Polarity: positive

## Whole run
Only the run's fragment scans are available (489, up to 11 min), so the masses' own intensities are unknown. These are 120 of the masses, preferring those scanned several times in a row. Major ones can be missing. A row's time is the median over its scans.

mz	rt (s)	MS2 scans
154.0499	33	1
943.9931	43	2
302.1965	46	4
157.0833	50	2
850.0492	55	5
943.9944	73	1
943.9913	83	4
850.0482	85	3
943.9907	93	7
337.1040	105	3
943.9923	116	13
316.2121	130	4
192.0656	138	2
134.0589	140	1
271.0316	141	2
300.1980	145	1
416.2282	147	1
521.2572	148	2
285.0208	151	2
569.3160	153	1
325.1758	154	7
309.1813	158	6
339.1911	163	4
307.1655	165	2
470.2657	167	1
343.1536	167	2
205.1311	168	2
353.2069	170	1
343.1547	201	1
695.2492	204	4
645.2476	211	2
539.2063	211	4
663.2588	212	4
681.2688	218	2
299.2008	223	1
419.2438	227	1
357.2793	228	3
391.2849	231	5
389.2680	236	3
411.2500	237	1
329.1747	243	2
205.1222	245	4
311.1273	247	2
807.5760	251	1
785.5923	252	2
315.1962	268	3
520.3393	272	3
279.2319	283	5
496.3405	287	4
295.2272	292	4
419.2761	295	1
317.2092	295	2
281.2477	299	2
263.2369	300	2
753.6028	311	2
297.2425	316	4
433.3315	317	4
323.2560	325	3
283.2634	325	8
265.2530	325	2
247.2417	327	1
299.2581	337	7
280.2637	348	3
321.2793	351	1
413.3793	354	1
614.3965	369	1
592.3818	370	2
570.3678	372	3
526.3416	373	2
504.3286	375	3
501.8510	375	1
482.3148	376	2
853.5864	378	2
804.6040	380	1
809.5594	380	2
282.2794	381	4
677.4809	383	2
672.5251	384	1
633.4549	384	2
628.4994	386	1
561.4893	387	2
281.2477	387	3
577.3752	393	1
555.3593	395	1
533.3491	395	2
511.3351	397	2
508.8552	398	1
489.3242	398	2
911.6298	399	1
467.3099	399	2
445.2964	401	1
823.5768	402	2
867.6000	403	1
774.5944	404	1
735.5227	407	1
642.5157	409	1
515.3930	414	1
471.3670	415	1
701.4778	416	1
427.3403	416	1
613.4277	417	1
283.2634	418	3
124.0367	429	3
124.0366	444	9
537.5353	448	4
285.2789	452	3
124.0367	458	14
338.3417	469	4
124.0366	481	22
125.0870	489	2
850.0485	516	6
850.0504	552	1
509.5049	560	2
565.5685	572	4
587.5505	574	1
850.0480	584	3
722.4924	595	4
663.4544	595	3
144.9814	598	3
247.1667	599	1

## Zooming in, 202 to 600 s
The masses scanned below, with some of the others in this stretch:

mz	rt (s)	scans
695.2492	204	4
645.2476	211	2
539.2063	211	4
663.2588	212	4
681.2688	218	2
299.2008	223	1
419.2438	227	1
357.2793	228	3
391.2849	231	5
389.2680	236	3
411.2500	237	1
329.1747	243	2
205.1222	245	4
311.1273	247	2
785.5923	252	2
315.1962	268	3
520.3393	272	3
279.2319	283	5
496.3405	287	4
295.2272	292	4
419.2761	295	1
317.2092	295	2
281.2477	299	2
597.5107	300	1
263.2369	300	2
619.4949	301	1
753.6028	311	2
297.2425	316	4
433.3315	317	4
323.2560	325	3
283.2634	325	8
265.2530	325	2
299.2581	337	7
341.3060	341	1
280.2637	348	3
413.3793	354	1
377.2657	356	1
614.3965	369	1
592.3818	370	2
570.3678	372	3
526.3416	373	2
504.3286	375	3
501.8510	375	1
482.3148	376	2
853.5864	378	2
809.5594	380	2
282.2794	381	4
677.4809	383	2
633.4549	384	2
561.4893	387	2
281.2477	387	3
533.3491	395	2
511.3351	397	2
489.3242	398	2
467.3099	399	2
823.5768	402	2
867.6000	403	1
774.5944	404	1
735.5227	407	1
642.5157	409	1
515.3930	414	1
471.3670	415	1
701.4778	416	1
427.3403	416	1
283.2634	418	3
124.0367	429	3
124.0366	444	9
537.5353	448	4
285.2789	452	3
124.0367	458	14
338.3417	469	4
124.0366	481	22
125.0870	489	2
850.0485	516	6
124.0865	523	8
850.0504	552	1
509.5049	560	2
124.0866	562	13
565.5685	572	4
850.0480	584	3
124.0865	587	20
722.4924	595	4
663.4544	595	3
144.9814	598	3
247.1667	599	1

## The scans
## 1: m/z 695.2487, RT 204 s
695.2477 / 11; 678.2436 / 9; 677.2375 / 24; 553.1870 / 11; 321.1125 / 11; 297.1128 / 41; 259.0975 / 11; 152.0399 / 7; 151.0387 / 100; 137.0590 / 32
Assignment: The ion is C40H39O11+.
Annotated peaks: m/z 695.2477 precursor | m/z 677.2375 C40H37O10+ loss of H2O | m/z 553.1870 C33H29O8+ | m/z 321.1125 C20H17O4+ | m/z 297.1128 C18H17O4+ | m/z 259.0975 C15H15O4+ | m/z 151.0387 C8H7O3+ | m/z 137.0590 C8H9O2+

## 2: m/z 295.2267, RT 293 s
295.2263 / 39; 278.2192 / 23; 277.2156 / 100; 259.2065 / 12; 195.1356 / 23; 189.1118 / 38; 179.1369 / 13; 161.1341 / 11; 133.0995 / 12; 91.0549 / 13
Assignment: The ion is C18H31O3+.
Annotated peaks: m/z 295.2263 precursor | m/z 277.2156 C18H29O2+ loss of H2O | m/z 259.2065 C18H27O+ loss of 2 H2O | m/z 91.0549 C7H7+

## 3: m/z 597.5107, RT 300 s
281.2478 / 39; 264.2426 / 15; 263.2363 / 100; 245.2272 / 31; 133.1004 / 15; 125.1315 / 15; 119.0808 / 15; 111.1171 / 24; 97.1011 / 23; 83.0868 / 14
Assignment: The ion is C36H69O6+. Likely class: Fatty Acyls.
Annotated peaks: m/z 281.2478 C18H33O2+ | m/z 263.2363 C18H31O+ | m/z 245.2272 C18H29+ | m/z 133.1004 C10H13+ | m/z 125.1315 C9H17+ | m/z 111.1171 C8H15+ | m/z 97.1011 C7H13+

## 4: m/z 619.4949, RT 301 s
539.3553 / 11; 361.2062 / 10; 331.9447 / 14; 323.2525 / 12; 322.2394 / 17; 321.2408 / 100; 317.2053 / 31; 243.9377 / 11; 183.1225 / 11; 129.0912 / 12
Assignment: The ion is C36H68NaO6+. Another ion of the same compound would help confirm this.

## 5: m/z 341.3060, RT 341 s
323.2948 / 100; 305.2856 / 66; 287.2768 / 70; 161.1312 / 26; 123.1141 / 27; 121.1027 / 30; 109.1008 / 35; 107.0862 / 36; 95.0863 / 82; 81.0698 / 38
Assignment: Ion C21H41O3+, likely [M+H]+ of C21H40O3; structure open.
Annotated peaks: m/z 323.2948 C21H39O2+ loss of H2O | m/z 305.2856 C21H37O+ loss of 2 H2O | m/z 161.1312 C12H17+ | m/z 109.1008 C8H13+ | m/z 107.0862 C8H11+ | m/z 95.0863 C7H11+ | m/z 81.0698 C6H9+
Candidates for C21H40O3 [M+H]+, with the chance of each: henicosa-12,15-diene-1,2,4-triol, CCCCCC=CCC=CCCCCCCCC(O)CC(O)CO: 0.27 | henicosa-12,15-diene-1,2,3-triol, CCCCCC=CCC=CCCCCCCCCC(O)C(O)CO: 0.05 | something else: 0.68

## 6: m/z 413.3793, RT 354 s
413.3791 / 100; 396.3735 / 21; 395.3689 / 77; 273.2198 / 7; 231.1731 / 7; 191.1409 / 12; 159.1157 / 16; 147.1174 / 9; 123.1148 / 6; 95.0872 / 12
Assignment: The ion is C29H49O+.
Annotated peaks: m/z 413.3791 precursor | m/z 395.3689 C29H47+ loss of H2O | m/z 273.2198 C19H29O+ | m/z 231.1731 C16H23O+ | m/z 159.1157 C12H15+ | m/z 147.1174 C11H15+
Candidates for C29H48O [M+H]+, with the chance of each: 24-Methylenelophenol, C=C(CCC(C)C1CCC2C3=CCC4C(C)C(O)CCC4(C)C3CCC21C)C(C)C: 0.27 | 4,4-dimethyl-8,14-cholestadien-3beta-ol, CC(C)CCCC(C)C1CC=C2C3=C(CCC21C)C1(C)CCC(O)C(C)(C)C1CC3: 0.10 | 4alpha-Methylfecosterol, C=C(CCC(C)C1CCC2C3=C(CCC21C)C1(C)CCC(O)C(C)C1CC3)C(C)C: 0.07 | CC(C)=CCCC(C)C1CCC2C3=C(CCC21C)C1(C)C(O)CCC(C)(C)C1CC3: 0.06 | something else: 0.50

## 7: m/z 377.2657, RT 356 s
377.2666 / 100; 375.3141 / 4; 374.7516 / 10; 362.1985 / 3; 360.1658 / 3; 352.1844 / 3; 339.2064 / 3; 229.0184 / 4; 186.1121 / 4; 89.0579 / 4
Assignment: The ion is C21H38NaO4+. Another ion of the same compound would help confirm this.

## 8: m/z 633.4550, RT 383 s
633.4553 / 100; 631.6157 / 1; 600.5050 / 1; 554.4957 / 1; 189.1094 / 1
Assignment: The ion is C32H66NaO10+. Another ion of the same compound would help confirm this.

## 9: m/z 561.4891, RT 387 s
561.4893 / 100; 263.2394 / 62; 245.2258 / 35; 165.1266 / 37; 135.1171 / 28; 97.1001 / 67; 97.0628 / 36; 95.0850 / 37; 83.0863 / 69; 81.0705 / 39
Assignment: The ion is C36H65O4+.
Annotated peaks: m/z 561.4893 precursor | m/z 245.2258 C18H29+ | m/z 165.1266 C11H17O+ | m/z 135.1171 C10H15+ | m/z 97.1001 C7H13+ | m/z 95.0850 C7H11+ | m/z 83.0863 C6H11+ | m/z 81.0705 C6H9+

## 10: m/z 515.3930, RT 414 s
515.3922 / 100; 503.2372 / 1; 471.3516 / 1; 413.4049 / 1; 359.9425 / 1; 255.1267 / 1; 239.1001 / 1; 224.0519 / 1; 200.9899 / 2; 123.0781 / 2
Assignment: Ion formula probably C27H56NaO7+. Another ion of the same compound would help confirm this.

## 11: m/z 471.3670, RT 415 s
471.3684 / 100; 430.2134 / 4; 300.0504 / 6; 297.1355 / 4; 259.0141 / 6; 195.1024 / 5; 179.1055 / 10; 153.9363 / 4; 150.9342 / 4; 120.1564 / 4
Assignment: Ion formula probably C25H52NaO6+. Another ion of the same compound would help confirm this.

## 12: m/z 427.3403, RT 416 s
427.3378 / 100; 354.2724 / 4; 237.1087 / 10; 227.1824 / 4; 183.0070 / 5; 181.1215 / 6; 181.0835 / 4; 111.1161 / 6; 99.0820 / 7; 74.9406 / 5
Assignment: The ion is C23H48NaO5+. Another ion of the same compound would help confirm this.

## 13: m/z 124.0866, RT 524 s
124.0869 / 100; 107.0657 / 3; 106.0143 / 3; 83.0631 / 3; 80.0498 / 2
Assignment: Ion formula probably C6H10N3+.

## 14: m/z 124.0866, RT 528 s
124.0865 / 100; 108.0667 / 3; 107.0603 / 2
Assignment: The ion is C6H10N3+. This scan alone may not settle the call.

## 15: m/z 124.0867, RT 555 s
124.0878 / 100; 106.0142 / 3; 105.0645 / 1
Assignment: The ion is C6H10N3+. This scan alone may not settle the call.

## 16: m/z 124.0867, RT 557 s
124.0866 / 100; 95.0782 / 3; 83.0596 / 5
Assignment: The ion is C6H10N3+. This scan alone may not settle the call.
Annotated peaks: m/z 124.0866 precursor | m/z 83.0596 C4H7N2+ loss of C2H3N

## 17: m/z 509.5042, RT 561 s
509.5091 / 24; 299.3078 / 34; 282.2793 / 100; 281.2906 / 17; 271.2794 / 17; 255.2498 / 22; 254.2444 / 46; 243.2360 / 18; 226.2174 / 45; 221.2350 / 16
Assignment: The ion is C32H65N2O2+. This scan alone may not settle the call.

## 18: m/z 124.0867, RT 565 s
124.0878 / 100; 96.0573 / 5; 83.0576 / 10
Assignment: The ion is C6H10N3+. This scan alone may not settle the call.

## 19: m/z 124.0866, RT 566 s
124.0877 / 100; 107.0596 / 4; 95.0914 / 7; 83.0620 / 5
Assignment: Ion formula probably C6H10N3+. This scan alone may not settle the call.

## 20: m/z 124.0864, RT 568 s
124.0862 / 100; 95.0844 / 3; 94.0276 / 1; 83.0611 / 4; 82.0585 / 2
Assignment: The ion is C6H10N3+. This scan alone may not settle the call.

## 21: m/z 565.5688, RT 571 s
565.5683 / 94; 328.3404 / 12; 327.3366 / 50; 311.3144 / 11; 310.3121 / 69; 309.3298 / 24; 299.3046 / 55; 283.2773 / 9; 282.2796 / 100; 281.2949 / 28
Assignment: [M+H]+ of C36H72N2O2; probably N-[2-(hexadecanoylamino)ethyl]octadecanamide, CCCCCCCCCCCCCCCCCC(=O)NCCNC(=O)CCCCCCCCCCCCCCC or a near isomer.
Annotated peaks: m/z 565.5683 precursor | m/z 327.3366 C20H43N2O+ | m/z 310.3121 C20H40NO+ | m/z 299.3046 C18H39N2O+ | m/z 282.2796 C18H36NO+ | m/z 281.2949 C18H37N2+

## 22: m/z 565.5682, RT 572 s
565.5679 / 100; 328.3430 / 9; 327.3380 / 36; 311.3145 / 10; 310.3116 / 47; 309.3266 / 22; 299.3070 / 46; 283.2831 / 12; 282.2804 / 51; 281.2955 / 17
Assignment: [M+H]+ of C36H72N2O2; probably N-[2-(hexadecanoylamino)ethyl]octadecanamide, CCCCCCCCCCCCCCCCCC(=O)NCCNC(=O)CCCCCCCCCCCCCCC or a near isomer.
Annotated peaks: m/z 565.5679 precursor | m/z 327.3380 C20H43N2O+ | m/z 310.3116 C20H40NO+ | m/z 309.3266 C20H41N2+ | m/z 299.3070 C18H39N2O+ | m/z 282.2804 C18H36NO+ | m/z 281.2955 C18H37N2+

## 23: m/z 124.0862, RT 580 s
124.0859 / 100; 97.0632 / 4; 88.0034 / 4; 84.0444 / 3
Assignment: Ion formula probably C6H10N3+. This scan alone may not settle the call.

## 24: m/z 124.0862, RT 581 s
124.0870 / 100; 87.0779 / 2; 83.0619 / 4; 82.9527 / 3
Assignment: The ion is C6H10N3+. This scan alone may not settle the call.

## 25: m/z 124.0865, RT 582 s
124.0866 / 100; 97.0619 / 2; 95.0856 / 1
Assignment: Ion formula probably C6H10N3+. This scan alone may not settle the call.

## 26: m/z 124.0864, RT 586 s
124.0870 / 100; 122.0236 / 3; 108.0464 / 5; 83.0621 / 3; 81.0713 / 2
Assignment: Ion formula probably C6H10N3+. This scan alone may not settle the call.

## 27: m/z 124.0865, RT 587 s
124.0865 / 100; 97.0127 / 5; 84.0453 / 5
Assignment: Ion formula probably C6H10N3+. This scan alone may not settle the call.

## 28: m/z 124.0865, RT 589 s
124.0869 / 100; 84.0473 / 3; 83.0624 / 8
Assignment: The ion is C6H10N3+. This scan alone may not settle the call.

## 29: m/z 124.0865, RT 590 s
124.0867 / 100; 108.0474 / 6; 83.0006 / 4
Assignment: Ion formula probably C6H10N3+. This scan alone may not settle the call.

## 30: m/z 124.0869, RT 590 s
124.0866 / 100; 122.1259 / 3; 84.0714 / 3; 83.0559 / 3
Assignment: Ion C6H10N3+, likely [M+H]+ of C6H9N3; structure open.

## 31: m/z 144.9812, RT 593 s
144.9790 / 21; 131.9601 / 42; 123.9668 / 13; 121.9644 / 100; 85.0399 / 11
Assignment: Reads as inorganic or metal-containing ion.

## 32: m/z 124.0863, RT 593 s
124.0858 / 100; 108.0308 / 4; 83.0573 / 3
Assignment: The ion is C6H10N3+. This scan alone may not settle the call.

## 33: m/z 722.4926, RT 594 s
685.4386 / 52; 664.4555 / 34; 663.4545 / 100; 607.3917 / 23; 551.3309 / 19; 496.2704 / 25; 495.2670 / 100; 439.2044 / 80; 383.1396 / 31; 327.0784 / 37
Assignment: Ion formula probably C44H69NO5P+.
Annotated peaks: m/z 663.4545 C42H64O4P+ loss of C2H5NO | m/z 607.3917 C38H56O4P+ | m/z 551.3309 C34H48O4P+ | m/z 495.2670 C30H40O4P+ | m/z 439.2044 C26H32O4P+ | m/z 383.1396 C22H24O4P+

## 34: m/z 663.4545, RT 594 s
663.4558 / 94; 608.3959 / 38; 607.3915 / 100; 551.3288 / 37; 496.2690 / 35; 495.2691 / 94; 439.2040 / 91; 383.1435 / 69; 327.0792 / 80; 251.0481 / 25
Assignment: Likely Tris(2,4-di-tert-butylphenyl)phosphate, CC(C)(C)c1ccc(OP(=O)(Oc2ccc(C(C)(C)C)cc2C(C)(C)C)Oc2ccc(C(C)(C)C)cc2C(C)(C)C)c(C(C)(C)C)c1 (C42H63O4P, [M+H]+).

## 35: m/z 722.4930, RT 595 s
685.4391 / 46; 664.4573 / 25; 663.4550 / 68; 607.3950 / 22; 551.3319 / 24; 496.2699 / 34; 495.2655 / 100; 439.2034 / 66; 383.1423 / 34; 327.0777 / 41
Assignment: Ion formula probably C44H69NO5P+.
Annotated peaks: m/z 663.4550 C42H64O4P+ loss of C2H5NO | m/z 495.2655 C30H40O4P+ | m/z 439.2034 C26H32O4P+ | m/z 327.0777 C18H16O4P+

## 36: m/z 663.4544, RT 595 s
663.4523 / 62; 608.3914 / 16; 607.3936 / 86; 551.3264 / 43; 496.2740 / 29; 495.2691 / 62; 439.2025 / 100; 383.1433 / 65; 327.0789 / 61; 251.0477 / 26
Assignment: Likely Tris(2,4-di-tert-butylphenyl)phosphate, CC(C)(C)c1ccc(OP(=O)(Oc2ccc(C(C)(C)C)cc2C(C)(C)C)Oc2ccc(C(C)(C)C)cc2C(C)(C)C)c(C(C)(C)C)c1 (C42H63O4P, [M+H]+). Likely class: Organic phosphoric acids and derivatives.
Annotated peaks: m/z 663.4523 precursor | m/z 607.3936 C38H56O4P+ loss of C4H8 | m/z 551.3264 C34H48O4P+ | m/z 439.2025 C26H32O4P+
Candidates for C42H63O4P [M+H]+, with the chance of each: Tris(2,4-di-tert-butylphenyl)phosphate, CC(C)(C)c1ccc(OP(=O)(Oc2ccc(C(C)(C)C)cc2C(C)(C)C)Oc2ccc(C(C)(C)C)cc2C(C)(C)C)c(C(C)(C)C)c1: 0.79 | something else: 0.21

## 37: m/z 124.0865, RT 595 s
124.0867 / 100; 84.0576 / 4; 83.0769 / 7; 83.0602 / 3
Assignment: Ion formula probably C6H10N3+.

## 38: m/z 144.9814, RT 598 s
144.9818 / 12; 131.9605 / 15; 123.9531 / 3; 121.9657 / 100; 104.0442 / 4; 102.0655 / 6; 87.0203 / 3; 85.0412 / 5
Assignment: Ion formula probably C2H7ClO3P+. This scan alone may not settle the call. Some main peaks are unassigned, so the spectrum may be mixed.

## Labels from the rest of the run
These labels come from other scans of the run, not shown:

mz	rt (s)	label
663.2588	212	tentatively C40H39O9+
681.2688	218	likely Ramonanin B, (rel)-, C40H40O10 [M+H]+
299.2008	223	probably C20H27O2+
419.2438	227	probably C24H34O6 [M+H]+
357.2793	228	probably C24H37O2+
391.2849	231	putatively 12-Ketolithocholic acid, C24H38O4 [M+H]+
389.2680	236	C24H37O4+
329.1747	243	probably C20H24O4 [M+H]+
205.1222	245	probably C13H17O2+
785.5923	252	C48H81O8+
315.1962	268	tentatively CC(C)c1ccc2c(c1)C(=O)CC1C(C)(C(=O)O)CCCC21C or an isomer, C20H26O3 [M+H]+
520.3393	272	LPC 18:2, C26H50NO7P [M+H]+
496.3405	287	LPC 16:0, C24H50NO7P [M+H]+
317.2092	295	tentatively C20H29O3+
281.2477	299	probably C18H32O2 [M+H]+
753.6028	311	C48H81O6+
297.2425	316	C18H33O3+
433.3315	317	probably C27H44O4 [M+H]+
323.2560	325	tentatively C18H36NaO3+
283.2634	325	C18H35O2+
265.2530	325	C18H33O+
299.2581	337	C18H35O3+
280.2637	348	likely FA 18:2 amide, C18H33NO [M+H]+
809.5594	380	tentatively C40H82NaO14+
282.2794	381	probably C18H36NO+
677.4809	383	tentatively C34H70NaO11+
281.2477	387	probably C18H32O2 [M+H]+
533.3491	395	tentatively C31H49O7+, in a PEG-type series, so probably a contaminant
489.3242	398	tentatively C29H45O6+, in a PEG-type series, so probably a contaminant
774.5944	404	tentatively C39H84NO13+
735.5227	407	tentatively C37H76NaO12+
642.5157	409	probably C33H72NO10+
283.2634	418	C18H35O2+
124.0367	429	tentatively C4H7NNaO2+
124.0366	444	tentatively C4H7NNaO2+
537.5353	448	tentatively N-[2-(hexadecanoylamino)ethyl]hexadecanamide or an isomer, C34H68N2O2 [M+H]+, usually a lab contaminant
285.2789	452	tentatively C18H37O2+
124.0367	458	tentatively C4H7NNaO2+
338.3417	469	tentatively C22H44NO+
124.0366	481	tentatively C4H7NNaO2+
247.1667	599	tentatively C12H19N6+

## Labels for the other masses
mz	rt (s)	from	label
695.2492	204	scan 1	C40H39O11+
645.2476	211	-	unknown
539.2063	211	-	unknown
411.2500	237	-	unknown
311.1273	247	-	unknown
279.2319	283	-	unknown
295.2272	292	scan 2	C18H31O3+
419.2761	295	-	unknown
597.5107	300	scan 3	C36H69O6+
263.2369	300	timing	probably [M+H-H2O]+ of the molecule that gives 281.2477 (C18H32O2)
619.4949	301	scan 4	probably C36H68NaO6+
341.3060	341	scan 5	probably C21H40O3 [M+H]+
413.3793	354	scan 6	C29H49O+
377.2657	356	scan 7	probably C21H38NaO4+
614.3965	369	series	likely a PEG-type polymer or detergent, in a series with steps of C2H4O
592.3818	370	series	likely a PEG-type polymer or detergent, in a series with steps of C2H4O
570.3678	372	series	likely a PEG-type polymer or detergent, in a series with steps of C2H4O
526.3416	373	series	likely a PEG-type polymer or detergent, in a series with steps of C2H4O
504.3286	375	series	likely a PEG-type polymer or detergent, in a series with steps of C2H4O
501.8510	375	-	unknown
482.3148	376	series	likely a PEG-type polymer or detergent, in a series with steps of C2H4O
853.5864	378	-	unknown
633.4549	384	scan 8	probably C32H66NaO10+
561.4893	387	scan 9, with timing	probably [2M+H]+ of the molecule that gives 281.2477 (C18H32O2)
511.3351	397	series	likely a PEG-type polymer or detergent, in a series with steps of C2H4O
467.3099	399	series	likely a PEG-type polymer or detergent, in a series with steps of C2H4O
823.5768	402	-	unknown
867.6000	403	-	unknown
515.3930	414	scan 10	tentatively C27H56NaO7+
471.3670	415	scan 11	tentatively C25H52NaO6+
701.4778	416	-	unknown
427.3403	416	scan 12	probably C23H48NaO5+
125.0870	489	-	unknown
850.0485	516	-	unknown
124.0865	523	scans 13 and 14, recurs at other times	tentatively C6H10N3+ (perhaps background, or a peak's tail)
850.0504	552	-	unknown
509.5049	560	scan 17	probably C32H65N2O2+
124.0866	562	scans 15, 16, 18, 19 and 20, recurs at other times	probably C6H10N3+ (perhaps background, or a peak's tail)
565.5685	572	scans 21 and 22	likely N-[2-(hexadecanoylamino)ethyl]octadecanamide or an isomer, C36H72N2O2 [M+H]+, usually a lab contaminant
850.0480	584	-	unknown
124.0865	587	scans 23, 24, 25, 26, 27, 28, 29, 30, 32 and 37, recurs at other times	probably C6H9N3 [M+H]+ (perhaps background, or a peak's tail)
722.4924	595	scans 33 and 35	tentatively C44H69NO5P+
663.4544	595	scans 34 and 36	likely Tris(2,4-di-tert-butylphenyl)phosphate, C42H63O4P [M+H]+, usually a lab contaminant
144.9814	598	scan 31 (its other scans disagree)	probably an inorganic or metal-containing ion

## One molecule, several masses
- At 299 s, 2 masses probably come from one molecule, C18H32O2: 281.2477 [M+H]+ and 263.2369 [M+H-H2O]+.
- At 387 s, 2 masses probably come from one molecule, C18H32O2: 281.2477 [M+H]+ and 561.4893 [2M+H]+.